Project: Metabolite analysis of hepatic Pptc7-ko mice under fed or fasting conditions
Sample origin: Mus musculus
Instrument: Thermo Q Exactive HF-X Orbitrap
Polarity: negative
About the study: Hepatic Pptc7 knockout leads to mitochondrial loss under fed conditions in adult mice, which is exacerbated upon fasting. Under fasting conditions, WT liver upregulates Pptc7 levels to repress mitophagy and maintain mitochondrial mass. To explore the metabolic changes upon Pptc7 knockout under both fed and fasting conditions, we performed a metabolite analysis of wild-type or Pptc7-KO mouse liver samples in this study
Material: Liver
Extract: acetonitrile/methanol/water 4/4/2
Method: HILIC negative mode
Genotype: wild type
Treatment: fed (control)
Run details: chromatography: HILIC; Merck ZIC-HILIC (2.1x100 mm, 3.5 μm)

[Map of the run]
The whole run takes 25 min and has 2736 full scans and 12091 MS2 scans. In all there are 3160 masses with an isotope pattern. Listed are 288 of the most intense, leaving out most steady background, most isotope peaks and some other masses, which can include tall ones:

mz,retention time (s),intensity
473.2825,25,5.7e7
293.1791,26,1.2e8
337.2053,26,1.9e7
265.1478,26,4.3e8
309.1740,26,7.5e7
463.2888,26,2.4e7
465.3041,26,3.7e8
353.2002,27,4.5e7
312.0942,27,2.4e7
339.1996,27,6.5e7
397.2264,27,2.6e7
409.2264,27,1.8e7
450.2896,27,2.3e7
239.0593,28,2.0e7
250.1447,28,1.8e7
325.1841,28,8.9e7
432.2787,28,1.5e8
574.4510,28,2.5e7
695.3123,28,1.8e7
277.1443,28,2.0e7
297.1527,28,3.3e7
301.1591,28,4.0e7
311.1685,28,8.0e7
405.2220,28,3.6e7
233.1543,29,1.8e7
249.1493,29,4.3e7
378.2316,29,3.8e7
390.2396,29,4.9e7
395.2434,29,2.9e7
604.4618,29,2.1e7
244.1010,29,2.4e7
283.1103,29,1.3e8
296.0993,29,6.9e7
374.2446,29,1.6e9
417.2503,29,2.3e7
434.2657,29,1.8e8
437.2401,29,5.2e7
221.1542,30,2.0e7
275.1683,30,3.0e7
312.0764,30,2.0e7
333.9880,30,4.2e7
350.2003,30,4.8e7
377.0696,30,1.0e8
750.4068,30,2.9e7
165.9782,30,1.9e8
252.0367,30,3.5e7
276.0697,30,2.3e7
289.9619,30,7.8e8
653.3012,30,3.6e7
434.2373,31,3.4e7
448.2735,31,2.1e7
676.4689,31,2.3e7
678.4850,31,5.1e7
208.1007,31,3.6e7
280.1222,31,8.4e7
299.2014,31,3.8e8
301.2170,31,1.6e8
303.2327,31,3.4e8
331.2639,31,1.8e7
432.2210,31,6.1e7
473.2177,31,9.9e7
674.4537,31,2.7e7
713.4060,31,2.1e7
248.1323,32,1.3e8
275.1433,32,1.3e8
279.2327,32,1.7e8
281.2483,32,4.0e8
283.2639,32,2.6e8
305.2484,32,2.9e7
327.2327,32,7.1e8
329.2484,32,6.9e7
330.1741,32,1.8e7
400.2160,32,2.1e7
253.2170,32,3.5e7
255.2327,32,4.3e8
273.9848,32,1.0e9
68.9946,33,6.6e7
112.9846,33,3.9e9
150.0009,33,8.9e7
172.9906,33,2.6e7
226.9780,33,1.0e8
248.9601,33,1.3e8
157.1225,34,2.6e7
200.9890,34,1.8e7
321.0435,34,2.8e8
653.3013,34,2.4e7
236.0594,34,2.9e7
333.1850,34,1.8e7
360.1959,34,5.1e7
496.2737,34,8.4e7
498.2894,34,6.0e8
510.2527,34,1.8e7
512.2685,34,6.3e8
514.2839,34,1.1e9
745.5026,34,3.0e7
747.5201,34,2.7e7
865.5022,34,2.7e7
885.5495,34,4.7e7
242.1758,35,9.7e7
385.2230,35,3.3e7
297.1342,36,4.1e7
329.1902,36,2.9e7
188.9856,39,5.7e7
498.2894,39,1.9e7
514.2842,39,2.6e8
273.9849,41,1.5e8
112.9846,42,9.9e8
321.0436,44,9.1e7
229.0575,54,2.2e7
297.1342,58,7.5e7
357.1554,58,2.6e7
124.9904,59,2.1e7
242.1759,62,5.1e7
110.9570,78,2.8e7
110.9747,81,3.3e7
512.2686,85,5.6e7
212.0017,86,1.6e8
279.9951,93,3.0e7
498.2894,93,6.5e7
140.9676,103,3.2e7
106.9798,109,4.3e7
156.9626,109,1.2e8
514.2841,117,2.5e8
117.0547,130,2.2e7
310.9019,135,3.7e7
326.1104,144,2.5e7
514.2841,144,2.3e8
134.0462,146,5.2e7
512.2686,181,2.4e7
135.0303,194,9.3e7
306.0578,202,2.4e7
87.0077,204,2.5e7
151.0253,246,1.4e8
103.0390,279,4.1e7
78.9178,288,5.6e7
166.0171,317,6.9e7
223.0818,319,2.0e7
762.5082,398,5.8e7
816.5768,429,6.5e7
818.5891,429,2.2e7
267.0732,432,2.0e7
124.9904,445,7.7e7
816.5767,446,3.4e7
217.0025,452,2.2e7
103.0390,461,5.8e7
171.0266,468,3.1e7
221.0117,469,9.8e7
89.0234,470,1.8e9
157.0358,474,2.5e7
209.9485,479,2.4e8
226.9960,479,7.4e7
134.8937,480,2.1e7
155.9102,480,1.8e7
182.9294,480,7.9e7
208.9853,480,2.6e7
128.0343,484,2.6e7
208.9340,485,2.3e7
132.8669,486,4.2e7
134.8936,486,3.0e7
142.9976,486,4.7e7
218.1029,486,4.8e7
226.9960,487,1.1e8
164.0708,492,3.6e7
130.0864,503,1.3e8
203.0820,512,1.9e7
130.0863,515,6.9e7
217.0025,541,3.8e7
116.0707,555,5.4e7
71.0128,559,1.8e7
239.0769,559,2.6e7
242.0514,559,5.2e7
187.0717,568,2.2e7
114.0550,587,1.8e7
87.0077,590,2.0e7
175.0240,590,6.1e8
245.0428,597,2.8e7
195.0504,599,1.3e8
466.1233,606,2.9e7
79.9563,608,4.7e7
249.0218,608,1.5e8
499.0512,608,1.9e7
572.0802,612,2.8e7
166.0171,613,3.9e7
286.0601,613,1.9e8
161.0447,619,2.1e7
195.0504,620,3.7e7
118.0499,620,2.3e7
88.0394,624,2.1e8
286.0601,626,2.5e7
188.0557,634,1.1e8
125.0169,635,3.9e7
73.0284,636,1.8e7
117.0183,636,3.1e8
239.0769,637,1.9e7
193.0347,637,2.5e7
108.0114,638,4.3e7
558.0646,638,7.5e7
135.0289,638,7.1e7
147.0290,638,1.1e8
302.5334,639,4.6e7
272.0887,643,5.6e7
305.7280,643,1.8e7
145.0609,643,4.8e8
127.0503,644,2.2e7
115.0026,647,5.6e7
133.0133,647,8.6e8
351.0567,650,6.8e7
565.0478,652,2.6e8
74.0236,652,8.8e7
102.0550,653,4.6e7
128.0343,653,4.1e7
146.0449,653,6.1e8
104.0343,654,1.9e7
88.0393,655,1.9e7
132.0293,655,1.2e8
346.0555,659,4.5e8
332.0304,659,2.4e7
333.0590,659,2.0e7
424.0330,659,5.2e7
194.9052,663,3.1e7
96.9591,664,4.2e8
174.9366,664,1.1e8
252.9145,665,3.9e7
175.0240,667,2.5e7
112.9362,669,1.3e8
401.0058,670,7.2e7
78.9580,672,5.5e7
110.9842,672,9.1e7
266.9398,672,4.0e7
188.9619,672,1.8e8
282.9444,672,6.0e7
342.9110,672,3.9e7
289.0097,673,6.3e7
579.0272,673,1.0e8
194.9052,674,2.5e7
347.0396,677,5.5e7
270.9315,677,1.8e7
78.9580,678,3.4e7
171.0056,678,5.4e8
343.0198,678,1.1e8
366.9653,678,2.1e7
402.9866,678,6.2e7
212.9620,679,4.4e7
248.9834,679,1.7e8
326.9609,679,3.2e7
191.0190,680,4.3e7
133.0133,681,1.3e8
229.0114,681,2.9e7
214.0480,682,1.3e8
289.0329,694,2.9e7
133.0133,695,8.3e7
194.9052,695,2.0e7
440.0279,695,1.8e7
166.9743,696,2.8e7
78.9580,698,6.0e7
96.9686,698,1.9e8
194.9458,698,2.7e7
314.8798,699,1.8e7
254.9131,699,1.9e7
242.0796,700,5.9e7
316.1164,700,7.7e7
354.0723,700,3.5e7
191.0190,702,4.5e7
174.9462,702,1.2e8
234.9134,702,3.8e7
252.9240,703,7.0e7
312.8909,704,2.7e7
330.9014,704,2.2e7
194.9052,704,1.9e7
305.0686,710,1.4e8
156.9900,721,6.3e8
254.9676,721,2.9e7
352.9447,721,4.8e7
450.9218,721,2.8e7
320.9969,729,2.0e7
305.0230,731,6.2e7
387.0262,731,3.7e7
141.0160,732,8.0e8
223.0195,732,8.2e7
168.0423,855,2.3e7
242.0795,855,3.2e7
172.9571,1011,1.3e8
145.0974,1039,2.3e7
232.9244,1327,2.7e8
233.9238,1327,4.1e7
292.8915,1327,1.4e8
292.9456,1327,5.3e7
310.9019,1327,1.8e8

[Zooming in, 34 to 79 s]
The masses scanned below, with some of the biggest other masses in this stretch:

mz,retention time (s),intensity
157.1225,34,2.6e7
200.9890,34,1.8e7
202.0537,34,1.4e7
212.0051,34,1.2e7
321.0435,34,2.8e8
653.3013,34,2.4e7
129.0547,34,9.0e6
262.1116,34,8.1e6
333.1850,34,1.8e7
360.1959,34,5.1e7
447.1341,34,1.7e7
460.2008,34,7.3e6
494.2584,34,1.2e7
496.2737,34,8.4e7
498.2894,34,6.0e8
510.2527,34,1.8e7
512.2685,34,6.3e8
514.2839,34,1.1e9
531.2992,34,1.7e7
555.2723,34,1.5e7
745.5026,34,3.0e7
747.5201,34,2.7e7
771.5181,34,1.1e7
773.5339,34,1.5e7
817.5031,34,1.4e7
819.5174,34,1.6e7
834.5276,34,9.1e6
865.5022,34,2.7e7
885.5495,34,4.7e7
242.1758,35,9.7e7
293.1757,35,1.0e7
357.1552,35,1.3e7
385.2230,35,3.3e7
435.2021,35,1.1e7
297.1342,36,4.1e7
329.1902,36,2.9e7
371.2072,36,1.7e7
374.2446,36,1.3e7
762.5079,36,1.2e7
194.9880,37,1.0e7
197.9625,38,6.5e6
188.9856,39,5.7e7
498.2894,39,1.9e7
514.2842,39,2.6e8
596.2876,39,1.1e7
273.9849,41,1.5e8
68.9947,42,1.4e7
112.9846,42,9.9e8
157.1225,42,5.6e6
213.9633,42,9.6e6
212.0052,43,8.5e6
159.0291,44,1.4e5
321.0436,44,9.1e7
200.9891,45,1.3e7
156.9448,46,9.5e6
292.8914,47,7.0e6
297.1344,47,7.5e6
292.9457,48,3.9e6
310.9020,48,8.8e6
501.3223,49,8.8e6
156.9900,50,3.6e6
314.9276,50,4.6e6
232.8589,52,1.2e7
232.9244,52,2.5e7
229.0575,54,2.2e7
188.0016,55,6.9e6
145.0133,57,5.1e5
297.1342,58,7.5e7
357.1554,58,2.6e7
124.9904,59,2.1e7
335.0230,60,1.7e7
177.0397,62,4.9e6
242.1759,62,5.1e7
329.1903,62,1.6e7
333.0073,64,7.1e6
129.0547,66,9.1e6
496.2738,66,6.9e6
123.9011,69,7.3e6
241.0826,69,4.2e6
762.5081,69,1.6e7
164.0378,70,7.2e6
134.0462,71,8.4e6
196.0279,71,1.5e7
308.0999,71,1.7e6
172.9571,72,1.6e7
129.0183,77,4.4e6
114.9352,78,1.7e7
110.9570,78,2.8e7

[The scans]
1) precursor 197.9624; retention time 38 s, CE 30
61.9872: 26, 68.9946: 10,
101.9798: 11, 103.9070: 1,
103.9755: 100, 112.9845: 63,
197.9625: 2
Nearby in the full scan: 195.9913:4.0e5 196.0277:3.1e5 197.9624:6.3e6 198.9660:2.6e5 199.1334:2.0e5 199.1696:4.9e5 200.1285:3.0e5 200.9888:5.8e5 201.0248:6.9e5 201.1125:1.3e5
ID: Reads as inorganic or metal-containing ion.

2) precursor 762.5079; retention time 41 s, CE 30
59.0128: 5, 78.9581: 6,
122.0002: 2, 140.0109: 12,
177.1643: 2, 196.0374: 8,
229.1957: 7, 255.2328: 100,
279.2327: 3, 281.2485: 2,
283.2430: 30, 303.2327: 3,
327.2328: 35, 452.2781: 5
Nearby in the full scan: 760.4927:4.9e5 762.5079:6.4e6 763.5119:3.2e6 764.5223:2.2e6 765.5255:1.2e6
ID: Level 3: PE 16:0_22:6 | C43H74NO8P | [M-H]-.
Peaks: 59.0128 C2H3O2- | 78.9581 O3P- | 140.0109 C2H7NO4P- | 196.0374 C5H11NO5P- | 452.2781 C28H38NO4-

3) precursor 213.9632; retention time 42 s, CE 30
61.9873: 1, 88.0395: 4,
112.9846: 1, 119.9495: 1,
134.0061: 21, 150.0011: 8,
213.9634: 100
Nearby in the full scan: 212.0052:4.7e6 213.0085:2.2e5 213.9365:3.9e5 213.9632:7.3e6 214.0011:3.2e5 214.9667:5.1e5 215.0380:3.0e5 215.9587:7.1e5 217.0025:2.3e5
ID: Tentatively 2-Benzothiazolesulfonic acid, O=S(=O)(O)c1nc2ccccc2s1 (C7H5NO3S2, [M-H]-).
Peaks: 134.0061 C7H4NS- loss of SO3 | 150.0011 C7H4NOS- loss of O2S | 213.9634 C7H4NO3S2- (precursor)
Possible structures for C7H5NO3S2 [M-H]- (probability): 2-Benzothiazolesulfonic acid, O=S(=O)(O)c1nc2ccccc2s1: 62% | something else: 38%

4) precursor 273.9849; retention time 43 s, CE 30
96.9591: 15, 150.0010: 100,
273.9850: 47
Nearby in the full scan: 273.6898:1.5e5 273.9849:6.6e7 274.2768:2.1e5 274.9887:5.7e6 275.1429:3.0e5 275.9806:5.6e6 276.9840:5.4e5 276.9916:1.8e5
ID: C9H8NO5S2-; most likely C9H9NO5S2 as [M-H]-. No structure assigned.
Peaks: 96.9591 HO4S- | 150.0010 C7H4NOS- | 273.9850 C9H8NO5S2- (precursor)
Possible structures for C9H9NO5S2 [M-H]- (probability): O=c1c2ccccc2sn1CCOS(=O)(=O)O (in silico): 8% | O=c1sc2ccccc2n1CCOS(=O)(=O)O (in silico): 4% | something else: 88%

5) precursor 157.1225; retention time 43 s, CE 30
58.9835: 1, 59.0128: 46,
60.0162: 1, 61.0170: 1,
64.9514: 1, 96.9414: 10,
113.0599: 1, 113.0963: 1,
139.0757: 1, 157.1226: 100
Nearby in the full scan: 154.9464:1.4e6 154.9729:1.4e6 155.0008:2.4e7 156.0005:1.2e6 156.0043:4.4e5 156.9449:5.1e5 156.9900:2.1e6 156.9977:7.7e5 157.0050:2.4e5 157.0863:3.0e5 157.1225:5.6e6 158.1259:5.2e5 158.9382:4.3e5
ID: Tentatively Heptyl acetate, CCCCCCCOC(C)=O (C9H18O2, [M-H]-). Class: Carboxylic acids and derivatives.
Peaks: 59.0128 C2H3O2- loss of C7H14 | 157.1226 C9H17O2- (precursor)
Possible structures for C9H18O2 [M-H]- (probability): Heptyl acetate, CCCCCCCOC(C)=O: 63% | something else: 37%

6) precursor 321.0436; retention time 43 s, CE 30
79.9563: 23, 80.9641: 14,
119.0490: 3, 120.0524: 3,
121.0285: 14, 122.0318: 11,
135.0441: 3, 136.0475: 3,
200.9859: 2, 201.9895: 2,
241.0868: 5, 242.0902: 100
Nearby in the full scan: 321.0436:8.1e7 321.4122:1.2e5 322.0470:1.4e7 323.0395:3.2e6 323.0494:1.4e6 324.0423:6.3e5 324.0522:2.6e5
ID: C15H13O6S-; most likely C15H14O6S as [M-H]-. No structure assigned. Some main peaks are unassigned, so the spectrum may be mixed.

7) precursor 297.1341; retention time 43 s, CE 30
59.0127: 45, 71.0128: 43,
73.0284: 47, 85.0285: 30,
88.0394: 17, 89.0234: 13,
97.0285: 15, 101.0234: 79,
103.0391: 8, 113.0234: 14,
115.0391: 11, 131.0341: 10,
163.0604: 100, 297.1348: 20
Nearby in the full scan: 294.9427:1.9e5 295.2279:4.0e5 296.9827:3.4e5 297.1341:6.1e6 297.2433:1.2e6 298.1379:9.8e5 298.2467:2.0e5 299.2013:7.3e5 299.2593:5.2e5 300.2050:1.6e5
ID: C15H21O6-; most likely C15H22O6 as [M-H]-. No structure assigned.
Peaks: 59.0127 C2H3O2- | 71.0128 C3H3O2- | 73.0284 C3H5O2- | 85.0285 C4H5O2- | 89.0234 C3H5O3- | 97.0285 C5H5O2- | 101.0234 C4H5O3- | 103.0391 C4H7O3- | 113.0234 C5H5O3- | 115.0391 C5H7O3- | 131.0341 C5H7O4- | 163.0604 C6H11O5- | 297.1348 C15H21O6- (precursor)

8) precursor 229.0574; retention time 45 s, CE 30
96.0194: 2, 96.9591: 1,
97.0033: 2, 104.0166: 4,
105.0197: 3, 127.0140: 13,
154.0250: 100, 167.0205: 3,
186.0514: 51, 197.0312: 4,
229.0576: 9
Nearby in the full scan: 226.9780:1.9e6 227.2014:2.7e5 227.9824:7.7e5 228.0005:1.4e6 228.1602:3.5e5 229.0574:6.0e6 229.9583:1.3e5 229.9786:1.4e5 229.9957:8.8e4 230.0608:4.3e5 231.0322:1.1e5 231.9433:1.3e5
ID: C7H9N4O5-; most likely C7H10N4O5 as [M-H]-. No structure assigned.
Peaks: 127.0140 C4H3N2O3- | 154.0250 C5H4N3O3- loss of C2H5NO2 | 186.0514 C6H8N3O4- loss of HNCO | 229.0576 C7H9N4O5- (precursor)
Possible structures for C7H10N4O5 [M-H]- (probability): 4,5-dimethoxy-7,9-dihydro-3H-purine-2,6,8-trione, COC12NC(=O)NC(=O)C1(OC)NC(=O)N2: 36% | (5-methoxy-1-methyl-2,4,6-trioxo-1,3-diazinan-5-yl)urea, COC1(NC(N)=O)C(=O)NC(=O)N(C)C1=O: 4% | 1-(5-methoxy-2,4,6-trioxo-1,3-diazinan-5-yl)-3-methylurea, CNC(=O)NC1(OC)C(=O)NC(=O)NC1=O: 3% | something else: 57%

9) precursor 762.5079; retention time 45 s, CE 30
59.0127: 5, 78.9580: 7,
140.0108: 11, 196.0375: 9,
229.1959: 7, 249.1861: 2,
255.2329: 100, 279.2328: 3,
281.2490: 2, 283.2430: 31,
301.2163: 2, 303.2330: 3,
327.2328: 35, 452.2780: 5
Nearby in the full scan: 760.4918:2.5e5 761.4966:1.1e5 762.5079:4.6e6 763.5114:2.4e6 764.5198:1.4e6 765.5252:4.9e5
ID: Lipid: PE 16:0_22:6 (C43H74NO8P, [M-H]-).
Peaks: 59.0127 C2H3O2- | 78.9580 O3P- | 140.0108 C2H7NO4P- | 196.0375 C5H11NO5P- | 452.2780 C28H38NO4-

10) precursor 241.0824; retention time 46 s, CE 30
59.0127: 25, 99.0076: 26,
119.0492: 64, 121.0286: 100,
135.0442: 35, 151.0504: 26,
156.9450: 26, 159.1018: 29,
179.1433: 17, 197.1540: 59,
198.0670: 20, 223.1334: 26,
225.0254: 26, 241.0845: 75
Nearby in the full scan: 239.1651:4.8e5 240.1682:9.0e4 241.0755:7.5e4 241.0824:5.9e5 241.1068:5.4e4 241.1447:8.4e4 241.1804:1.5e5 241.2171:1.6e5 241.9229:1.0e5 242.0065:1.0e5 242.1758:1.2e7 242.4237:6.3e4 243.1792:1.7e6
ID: Ion formula probably C10H13N2O5-.
Peaks: 59.0127 C2H3O2- | 99.0076 C4H3O3- | 119.0492 C8H7O- | 121.0286 C7H5O2- | 135.0442 C8H7O2- | 151.0504 C7H7N2O2- loss of C3H6O3

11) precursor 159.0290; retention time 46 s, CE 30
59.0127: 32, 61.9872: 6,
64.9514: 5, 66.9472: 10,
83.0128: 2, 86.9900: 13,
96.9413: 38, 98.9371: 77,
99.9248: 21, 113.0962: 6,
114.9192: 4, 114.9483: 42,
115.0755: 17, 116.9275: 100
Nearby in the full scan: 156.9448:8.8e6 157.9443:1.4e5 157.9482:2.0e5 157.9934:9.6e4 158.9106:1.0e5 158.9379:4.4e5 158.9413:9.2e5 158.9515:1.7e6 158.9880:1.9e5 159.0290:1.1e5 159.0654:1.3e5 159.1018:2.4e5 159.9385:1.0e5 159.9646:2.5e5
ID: Reads as inorganic or metal-containing ion. The spectrum may be mixed.

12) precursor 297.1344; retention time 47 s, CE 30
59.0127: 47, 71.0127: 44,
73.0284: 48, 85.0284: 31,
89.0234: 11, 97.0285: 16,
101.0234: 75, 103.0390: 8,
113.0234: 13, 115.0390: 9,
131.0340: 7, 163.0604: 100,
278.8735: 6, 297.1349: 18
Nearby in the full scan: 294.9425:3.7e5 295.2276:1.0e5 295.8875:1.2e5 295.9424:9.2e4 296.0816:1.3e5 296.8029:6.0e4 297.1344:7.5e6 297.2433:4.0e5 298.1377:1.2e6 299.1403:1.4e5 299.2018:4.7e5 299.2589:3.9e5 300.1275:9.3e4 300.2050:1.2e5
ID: C15H21O6-; most likely C15H22O6 as [M-H]-. No structure assigned.
Peaks: 59.0127 C2H3O2- | 71.0127 C3H3O2- | 73.0284 C3H5O2- | 85.0284 C4H5O2- | 89.0234 C3H5O3- | 97.0285 C5H5O2- | 101.0234 C4H5O3- | 103.0390 C4H7O3- | 113.0234 C5H5O3- | 115.0390 C5H7O3- | 131.0340 C5H7O4- | 163.0604 C6H11O5- | 297.1349 C15H21O6- (precursor)

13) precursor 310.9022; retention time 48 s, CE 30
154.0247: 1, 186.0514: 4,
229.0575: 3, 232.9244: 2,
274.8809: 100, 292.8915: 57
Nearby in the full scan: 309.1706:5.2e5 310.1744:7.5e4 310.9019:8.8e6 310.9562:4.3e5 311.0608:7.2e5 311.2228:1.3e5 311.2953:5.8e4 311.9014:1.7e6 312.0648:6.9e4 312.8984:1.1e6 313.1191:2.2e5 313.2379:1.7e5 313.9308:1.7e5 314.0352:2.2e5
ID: Reads as inorganic or metal-containing ion.

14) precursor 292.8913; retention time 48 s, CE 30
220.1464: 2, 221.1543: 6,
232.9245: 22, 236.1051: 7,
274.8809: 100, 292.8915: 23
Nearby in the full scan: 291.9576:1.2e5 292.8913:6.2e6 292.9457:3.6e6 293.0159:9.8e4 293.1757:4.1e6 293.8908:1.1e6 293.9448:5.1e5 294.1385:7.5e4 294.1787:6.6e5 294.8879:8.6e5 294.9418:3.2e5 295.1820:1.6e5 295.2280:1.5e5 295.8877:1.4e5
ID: Reads as inorganic or metal-containing ion. The spectrum may be mixed.

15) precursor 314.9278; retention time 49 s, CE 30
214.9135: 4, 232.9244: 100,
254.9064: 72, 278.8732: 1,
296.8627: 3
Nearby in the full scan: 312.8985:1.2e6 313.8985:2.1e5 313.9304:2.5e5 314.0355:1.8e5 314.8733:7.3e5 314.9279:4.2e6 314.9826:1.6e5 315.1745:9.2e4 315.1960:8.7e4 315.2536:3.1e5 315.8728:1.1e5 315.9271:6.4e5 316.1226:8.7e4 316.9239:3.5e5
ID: Reads as inorganic or metal-containing ion.

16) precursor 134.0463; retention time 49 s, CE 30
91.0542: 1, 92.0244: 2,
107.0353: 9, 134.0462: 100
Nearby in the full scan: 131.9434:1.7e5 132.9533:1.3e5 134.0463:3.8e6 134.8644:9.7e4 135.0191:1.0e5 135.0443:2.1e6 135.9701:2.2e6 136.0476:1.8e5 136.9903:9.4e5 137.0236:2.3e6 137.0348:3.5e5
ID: The ion is C5H4N5-. May be an in-source fragment.
Peaks: 92.0244 C4H2N3- loss of CH2N2 | 107.0353 C4H3N4- loss of HCN | 134.0462 C5H4N5- (precursor)

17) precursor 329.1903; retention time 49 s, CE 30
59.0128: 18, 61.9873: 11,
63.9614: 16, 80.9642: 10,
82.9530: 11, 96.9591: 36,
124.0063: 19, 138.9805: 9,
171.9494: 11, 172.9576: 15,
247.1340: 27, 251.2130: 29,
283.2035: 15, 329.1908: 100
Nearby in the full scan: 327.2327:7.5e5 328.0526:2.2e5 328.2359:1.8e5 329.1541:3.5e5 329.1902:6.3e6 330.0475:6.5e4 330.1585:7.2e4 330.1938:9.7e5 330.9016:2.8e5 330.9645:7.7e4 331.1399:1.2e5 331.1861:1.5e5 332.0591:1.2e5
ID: Unknown.

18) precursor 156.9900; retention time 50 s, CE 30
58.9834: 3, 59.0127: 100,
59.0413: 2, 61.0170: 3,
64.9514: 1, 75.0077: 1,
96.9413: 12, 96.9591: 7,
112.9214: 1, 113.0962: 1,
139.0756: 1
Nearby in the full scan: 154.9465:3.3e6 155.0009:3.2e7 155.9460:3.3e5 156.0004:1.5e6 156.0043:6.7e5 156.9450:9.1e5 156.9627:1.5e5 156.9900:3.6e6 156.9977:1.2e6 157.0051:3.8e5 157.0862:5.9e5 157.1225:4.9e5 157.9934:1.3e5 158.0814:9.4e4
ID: Neutral losses: H3PO4 to 59.0127. The spectrum may be mixed.

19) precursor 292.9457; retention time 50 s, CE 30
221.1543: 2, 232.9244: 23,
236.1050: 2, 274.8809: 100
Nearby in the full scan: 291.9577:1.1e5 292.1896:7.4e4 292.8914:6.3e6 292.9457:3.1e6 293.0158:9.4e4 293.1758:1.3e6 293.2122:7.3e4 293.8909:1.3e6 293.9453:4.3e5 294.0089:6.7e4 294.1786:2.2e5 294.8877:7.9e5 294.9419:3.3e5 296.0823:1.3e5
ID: Reads as inorganic or metal-containing ion. The spectrum may be mixed.

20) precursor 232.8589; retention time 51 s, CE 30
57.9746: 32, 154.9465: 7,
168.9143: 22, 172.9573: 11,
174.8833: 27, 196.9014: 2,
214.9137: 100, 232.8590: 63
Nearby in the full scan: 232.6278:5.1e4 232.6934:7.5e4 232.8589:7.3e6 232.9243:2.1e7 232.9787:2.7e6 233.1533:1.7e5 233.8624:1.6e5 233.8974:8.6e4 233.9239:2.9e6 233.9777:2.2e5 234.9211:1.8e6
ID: Reads as inorganic or metal-containing ion. The spectrum may be mixed.

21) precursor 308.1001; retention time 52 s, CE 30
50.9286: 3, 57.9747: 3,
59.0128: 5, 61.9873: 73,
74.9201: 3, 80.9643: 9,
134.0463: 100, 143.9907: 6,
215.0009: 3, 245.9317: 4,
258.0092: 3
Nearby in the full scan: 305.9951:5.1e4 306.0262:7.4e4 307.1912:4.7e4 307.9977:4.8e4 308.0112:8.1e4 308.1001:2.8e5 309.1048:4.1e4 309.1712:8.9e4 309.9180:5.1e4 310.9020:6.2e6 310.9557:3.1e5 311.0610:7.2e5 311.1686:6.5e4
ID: The ion is C12H14N5O5-. Class: Purine nucleosides.
Peaks: 59.0128 C2H3O2- | 134.0463 C5H4N5-

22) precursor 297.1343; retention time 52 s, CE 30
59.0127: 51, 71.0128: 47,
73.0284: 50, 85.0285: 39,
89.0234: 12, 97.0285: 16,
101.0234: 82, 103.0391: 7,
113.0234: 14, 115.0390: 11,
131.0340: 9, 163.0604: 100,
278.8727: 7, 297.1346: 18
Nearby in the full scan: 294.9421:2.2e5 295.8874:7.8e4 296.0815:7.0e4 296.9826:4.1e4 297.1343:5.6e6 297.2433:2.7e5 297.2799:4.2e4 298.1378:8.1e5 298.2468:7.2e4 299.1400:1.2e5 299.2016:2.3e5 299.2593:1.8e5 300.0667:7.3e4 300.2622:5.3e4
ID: C15H21O6-; most likely C15H22O6 as [M-H]-. No structure assigned.
Peaks: 59.0127 C2H3O2- | 71.0128 C3H3O2- | 73.0284 C3H5O2- | 85.0285 C4H5O2- | 89.0234 C3H5O3- | 97.0285 C5H5O2- | 101.0234 C4H5O3- | 103.0391 C4H7O3- | 113.0234 C5H5O3- | 115.0390 C5H7O3- | 131.0340 C5H7O4- | 163.0604 C6H11O5- | 297.1346 C15H21O6- (precursor)

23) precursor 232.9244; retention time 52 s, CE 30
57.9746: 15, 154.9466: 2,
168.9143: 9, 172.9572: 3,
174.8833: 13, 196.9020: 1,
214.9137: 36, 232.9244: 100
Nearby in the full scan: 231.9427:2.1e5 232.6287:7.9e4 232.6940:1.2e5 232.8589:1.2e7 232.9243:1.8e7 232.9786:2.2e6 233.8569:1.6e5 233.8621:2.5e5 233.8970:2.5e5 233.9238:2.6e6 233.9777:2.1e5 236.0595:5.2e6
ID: Reads as inorganic or metal-containing ion.

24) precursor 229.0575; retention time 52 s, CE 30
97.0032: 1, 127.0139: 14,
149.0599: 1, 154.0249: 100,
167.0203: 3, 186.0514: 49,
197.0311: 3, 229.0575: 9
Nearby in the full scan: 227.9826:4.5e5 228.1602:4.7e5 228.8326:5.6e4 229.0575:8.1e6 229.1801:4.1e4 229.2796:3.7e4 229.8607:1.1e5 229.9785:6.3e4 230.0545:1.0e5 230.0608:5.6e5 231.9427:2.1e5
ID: C7H9N4O5-; most likely C7H10N4O5 as [M-H]-. No structure assigned.
Peaks: 127.0139 C4H3N2O3- | 154.0249 C5H4N3O3- loss of C2H5NO2 | 186.0514 C6H8N3O4- loss of HNCO | 229.0575 C7H9N4O5- (precursor)
Possible structures for C7H10N4O5 [M-H]- (probability): 4,5-dimethoxy-7,9-dihydro-3H-purine-2,6,8-trione, COC12NC(=O)NC(=O)C1(OC)NC(=O)N2: 36% | (5-methoxy-1-methyl-2,4,6-trioxo-1,3-diazinan-5-yl)urea, COC1(NC(N)=O)C(=O)NC(=O)N(C)C1=O: 4% | 1-(5-methoxy-2,4,6-trioxo-1,3-diazinan-5-yl)-3-methylurea, CNC(=O)NC1(OC)C(=O)NC(=O)NC1=O: 3% | something else: 57%

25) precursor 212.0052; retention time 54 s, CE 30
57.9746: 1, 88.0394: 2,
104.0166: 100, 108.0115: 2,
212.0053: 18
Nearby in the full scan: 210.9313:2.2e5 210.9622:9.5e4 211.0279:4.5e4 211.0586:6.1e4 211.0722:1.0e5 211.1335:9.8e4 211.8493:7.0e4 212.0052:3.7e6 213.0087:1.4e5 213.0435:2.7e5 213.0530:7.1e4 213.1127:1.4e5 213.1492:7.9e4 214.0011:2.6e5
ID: The ion is C5H10NO4S2-.
Peaks: 104.0166 C3H6NOS- | 212.0053 C5H10NO4S2- (precursor)

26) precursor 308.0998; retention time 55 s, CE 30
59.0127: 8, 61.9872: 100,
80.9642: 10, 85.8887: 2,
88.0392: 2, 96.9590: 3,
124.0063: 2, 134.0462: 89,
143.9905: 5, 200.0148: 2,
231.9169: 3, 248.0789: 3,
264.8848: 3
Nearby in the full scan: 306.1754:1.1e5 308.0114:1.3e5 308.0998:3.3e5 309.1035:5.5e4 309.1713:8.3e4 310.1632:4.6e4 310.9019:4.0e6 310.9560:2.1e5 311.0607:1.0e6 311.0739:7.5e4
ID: The ion is C12H14N5O5-. Class: Purine nucleosides.
Peaks: 59.0127 C2H3O2- | 134.0462 C5H4N5-

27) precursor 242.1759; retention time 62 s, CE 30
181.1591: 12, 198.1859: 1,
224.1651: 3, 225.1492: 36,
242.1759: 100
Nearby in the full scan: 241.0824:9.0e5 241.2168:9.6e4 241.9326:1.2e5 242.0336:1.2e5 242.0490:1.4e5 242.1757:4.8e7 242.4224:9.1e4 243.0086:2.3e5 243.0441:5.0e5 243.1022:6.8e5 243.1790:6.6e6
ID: C13H24NO3-; most likely C13H25NO3 as [M-H]-. No structure assigned.

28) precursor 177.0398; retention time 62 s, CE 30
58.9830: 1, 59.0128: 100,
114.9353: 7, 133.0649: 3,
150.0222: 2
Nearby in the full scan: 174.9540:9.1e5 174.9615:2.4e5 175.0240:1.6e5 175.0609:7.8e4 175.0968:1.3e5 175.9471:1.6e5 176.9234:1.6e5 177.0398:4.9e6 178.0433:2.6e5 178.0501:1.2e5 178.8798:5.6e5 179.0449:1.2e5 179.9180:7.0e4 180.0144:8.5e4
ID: Ion formula probably C6H9O6-.
Peaks: 59.0128 C2H3O2-

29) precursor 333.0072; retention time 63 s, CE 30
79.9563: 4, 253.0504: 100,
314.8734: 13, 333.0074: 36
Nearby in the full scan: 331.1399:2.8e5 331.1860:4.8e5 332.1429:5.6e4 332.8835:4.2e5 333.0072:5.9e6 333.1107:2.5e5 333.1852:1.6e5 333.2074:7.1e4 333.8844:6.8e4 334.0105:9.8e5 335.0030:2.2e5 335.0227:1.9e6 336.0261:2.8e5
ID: C15H9O7S-; most likely C15H10O7S as [M-H]-. No structure assigned.

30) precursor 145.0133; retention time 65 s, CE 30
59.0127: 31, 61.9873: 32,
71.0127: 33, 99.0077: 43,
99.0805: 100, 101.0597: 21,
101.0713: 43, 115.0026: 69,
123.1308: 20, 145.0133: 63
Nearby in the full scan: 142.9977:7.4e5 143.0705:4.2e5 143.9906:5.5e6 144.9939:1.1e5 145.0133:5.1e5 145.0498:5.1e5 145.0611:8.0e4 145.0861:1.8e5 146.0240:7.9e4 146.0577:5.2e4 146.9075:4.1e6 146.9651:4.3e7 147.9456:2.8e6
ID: The ion is C5H5O5-. The spectrum may be mixed.

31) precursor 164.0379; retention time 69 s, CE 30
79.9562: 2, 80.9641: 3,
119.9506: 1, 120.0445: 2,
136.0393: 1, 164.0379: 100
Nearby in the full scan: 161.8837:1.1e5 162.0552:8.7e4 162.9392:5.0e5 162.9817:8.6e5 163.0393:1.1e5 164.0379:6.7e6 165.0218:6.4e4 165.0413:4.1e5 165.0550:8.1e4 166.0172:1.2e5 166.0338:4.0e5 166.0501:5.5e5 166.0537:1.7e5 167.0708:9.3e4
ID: C5H10NO3S-; most likely C5H11NO3S as [M-H]-. No structure assigned.
Peaks: 80.9641 HO3S- loss of C5H9N | 164.0379 C5H10NO3S- (precursor)
Possible structures for C5H11NO3S [M-H]- (probability): Methionine sulfoxide, C[S+]([O-])CCC(N)C(=O)O: 14% | something else: 86%

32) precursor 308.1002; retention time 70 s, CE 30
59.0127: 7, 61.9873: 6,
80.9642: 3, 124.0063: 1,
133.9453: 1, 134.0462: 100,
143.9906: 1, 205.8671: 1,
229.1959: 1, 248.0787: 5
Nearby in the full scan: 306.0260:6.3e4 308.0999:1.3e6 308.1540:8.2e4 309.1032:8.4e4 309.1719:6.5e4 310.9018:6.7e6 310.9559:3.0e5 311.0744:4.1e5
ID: C12H14N5O5-; most likely C12H15N5O5 as [M-H]-. No structure assigned. Class: Purine nucleosides.
Peaks: 59.0127 C2H3O2- | 134.0462 C5H4N5-
Possible structures for C12H15N5O5 [M-H]- (probability): CC(=O)OCC1OC(n2cnc3c(N)ncnc32)C(O)C1O: 37% | CC(=O)OC1C(CO)OC(n2cnc3c(N)ncnc32)C1O: 7% | CC(=O)OC1C(O)C(CO)OC1n1cnc2c(N)ncnc21: 5% | something else: 51%

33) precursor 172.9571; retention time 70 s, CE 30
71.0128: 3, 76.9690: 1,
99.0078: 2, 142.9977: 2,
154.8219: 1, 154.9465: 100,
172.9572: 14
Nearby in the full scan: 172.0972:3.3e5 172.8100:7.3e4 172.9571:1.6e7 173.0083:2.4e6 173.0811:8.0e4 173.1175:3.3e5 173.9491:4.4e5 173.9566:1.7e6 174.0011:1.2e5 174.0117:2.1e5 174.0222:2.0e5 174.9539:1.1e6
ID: Reads as inorganic or metal-containing ion.

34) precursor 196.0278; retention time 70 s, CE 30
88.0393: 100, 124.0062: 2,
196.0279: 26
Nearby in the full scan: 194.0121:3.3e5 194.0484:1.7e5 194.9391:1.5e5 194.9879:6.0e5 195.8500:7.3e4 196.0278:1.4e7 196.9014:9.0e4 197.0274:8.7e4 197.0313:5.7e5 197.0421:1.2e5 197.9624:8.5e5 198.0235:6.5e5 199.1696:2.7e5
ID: Ion formula probably C5H10NO5S-.
Peaks: 88.0393 C3H6NO2- | 196.0279 C5H10NO5S- (precursor)
Possible structures for C5H11NO5S [M-H]- (probability): Tauropine, CC(NCCS(=O)(=O)O)C(=O)O: 47% | something else: 53%

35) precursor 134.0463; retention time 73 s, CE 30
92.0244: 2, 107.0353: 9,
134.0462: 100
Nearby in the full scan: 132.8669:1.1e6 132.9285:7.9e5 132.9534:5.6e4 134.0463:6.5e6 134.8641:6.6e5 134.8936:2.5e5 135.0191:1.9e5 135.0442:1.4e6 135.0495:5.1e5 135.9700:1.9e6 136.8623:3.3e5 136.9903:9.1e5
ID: Reads as inorganic or metal-containing ion. A better scan would help confirm this.

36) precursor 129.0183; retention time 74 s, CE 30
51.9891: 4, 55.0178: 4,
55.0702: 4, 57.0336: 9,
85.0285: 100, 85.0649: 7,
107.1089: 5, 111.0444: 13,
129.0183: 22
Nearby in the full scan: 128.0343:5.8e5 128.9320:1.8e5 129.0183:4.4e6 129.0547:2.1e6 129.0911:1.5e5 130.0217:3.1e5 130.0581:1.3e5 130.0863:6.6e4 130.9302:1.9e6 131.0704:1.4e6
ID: Neutral losses: CO2 to 85.0285.

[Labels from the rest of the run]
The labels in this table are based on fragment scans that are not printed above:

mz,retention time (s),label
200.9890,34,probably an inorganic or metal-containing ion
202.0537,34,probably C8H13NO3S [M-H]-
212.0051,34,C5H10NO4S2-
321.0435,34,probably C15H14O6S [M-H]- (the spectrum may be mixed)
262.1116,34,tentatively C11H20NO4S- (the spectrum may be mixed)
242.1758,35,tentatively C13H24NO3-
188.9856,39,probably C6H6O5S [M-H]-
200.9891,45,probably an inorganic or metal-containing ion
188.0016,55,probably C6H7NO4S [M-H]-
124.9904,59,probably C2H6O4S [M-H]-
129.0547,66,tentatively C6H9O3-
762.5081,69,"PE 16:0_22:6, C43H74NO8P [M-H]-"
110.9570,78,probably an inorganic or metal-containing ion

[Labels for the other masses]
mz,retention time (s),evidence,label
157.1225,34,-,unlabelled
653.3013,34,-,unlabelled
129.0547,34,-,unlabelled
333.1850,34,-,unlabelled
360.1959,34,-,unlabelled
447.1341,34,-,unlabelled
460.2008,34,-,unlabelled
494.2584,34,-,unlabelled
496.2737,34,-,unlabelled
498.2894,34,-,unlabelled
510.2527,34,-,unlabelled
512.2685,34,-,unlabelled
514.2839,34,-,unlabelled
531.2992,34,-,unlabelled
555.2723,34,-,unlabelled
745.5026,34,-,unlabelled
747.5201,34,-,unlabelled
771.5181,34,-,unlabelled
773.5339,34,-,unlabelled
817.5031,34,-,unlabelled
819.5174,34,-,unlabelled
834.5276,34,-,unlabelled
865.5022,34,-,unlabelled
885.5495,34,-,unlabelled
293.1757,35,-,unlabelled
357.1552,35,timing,probably [M+CH3COO]- of the molecule that gives 297.1342 (C15H22O6)
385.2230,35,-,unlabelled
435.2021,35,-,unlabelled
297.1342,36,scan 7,probably C15H22O6 [M-H]-
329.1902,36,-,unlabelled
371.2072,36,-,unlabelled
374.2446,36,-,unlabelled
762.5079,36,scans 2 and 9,"PE 16:0_22:6, C43H74NO8P [M-H]-"
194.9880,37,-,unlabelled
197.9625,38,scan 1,probably an inorganic or metal-containing ion
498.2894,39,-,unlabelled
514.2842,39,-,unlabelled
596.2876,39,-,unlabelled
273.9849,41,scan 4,probably C9H9NO5S2 [M-H]-
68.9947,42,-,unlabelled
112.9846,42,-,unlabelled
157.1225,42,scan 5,"tentatively Heptyl acetate, C9H18O2 [M-H]-"
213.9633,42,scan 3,"tentatively 2-Benzothiazolesulfonic acid, C7H5NO3S2 [M-H]-, usually a lab contaminant"
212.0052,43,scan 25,C5H10NO4S2-
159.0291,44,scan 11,probably an inorganic or metal-containing ion
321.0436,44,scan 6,probably C15H14O6S [M-H]- (the spectrum may be mixed)
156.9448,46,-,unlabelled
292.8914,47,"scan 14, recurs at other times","probably an inorganic or metal-containing ion (perhaps background, or a peak's tail)"
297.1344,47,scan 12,probably C15H22O6 [M-H]-
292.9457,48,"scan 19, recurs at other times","probably an inorganic or metal-containing ion (perhaps background, or a peak's tail)"
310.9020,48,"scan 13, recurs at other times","probably an inorganic or metal-containing ion (perhaps background, or a peak's tail)"
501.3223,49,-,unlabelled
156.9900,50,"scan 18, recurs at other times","unlabelled (perhaps background, or a peak's tail)"
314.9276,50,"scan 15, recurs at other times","probably an inorganic or metal-containing ion (perhaps background, or a peak's tail)"
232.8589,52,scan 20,probably an inorganic or metal-containing ion
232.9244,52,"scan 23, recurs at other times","probably an inorganic or metal-containing ion (perhaps background, or a peak's tail)"
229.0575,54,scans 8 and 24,probably C7H10N4O5 [M-H]-
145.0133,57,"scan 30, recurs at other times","probably C5H5O5- (the spectrum may be mixed) (perhaps background, or a peak's tail)"
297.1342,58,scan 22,probably C15H22O6 [M-H]-
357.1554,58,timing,probably [M+CH3COO]- of the molecule that gives 297.1342 (C15H22O6)
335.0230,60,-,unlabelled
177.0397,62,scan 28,tentatively C6H9O6-
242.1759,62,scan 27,probably C13H25NO3 [M-H]-
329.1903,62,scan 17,unlabelled
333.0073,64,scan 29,probably C15H10O7S [M-H]-
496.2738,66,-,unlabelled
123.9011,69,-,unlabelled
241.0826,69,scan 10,tentatively C10H13N2O5-
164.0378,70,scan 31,probably C5H11NO3S [M-H]-
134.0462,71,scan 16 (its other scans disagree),C5H4N5-
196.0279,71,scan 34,tentatively C5H10NO5S-
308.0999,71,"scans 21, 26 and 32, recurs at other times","probably C12H15N5O5 [M-H]- (perhaps background, or a peak's tail)"
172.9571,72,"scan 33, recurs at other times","probably an inorganic or metal-containing ion (perhaps background, or a peak's tail)"
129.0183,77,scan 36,unlabelled
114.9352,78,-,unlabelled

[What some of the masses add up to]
- At 36 s, 2 masses probably come from one molecule, C15H22O6: 297.1342 [M-H]- and 357.1552 [M+CH3COO]-.
- At 58 s, 2 masses probably come from one molecule, C15H22O6: 297.1342 [M-H]- and 357.1554 [M+CH3COO]-.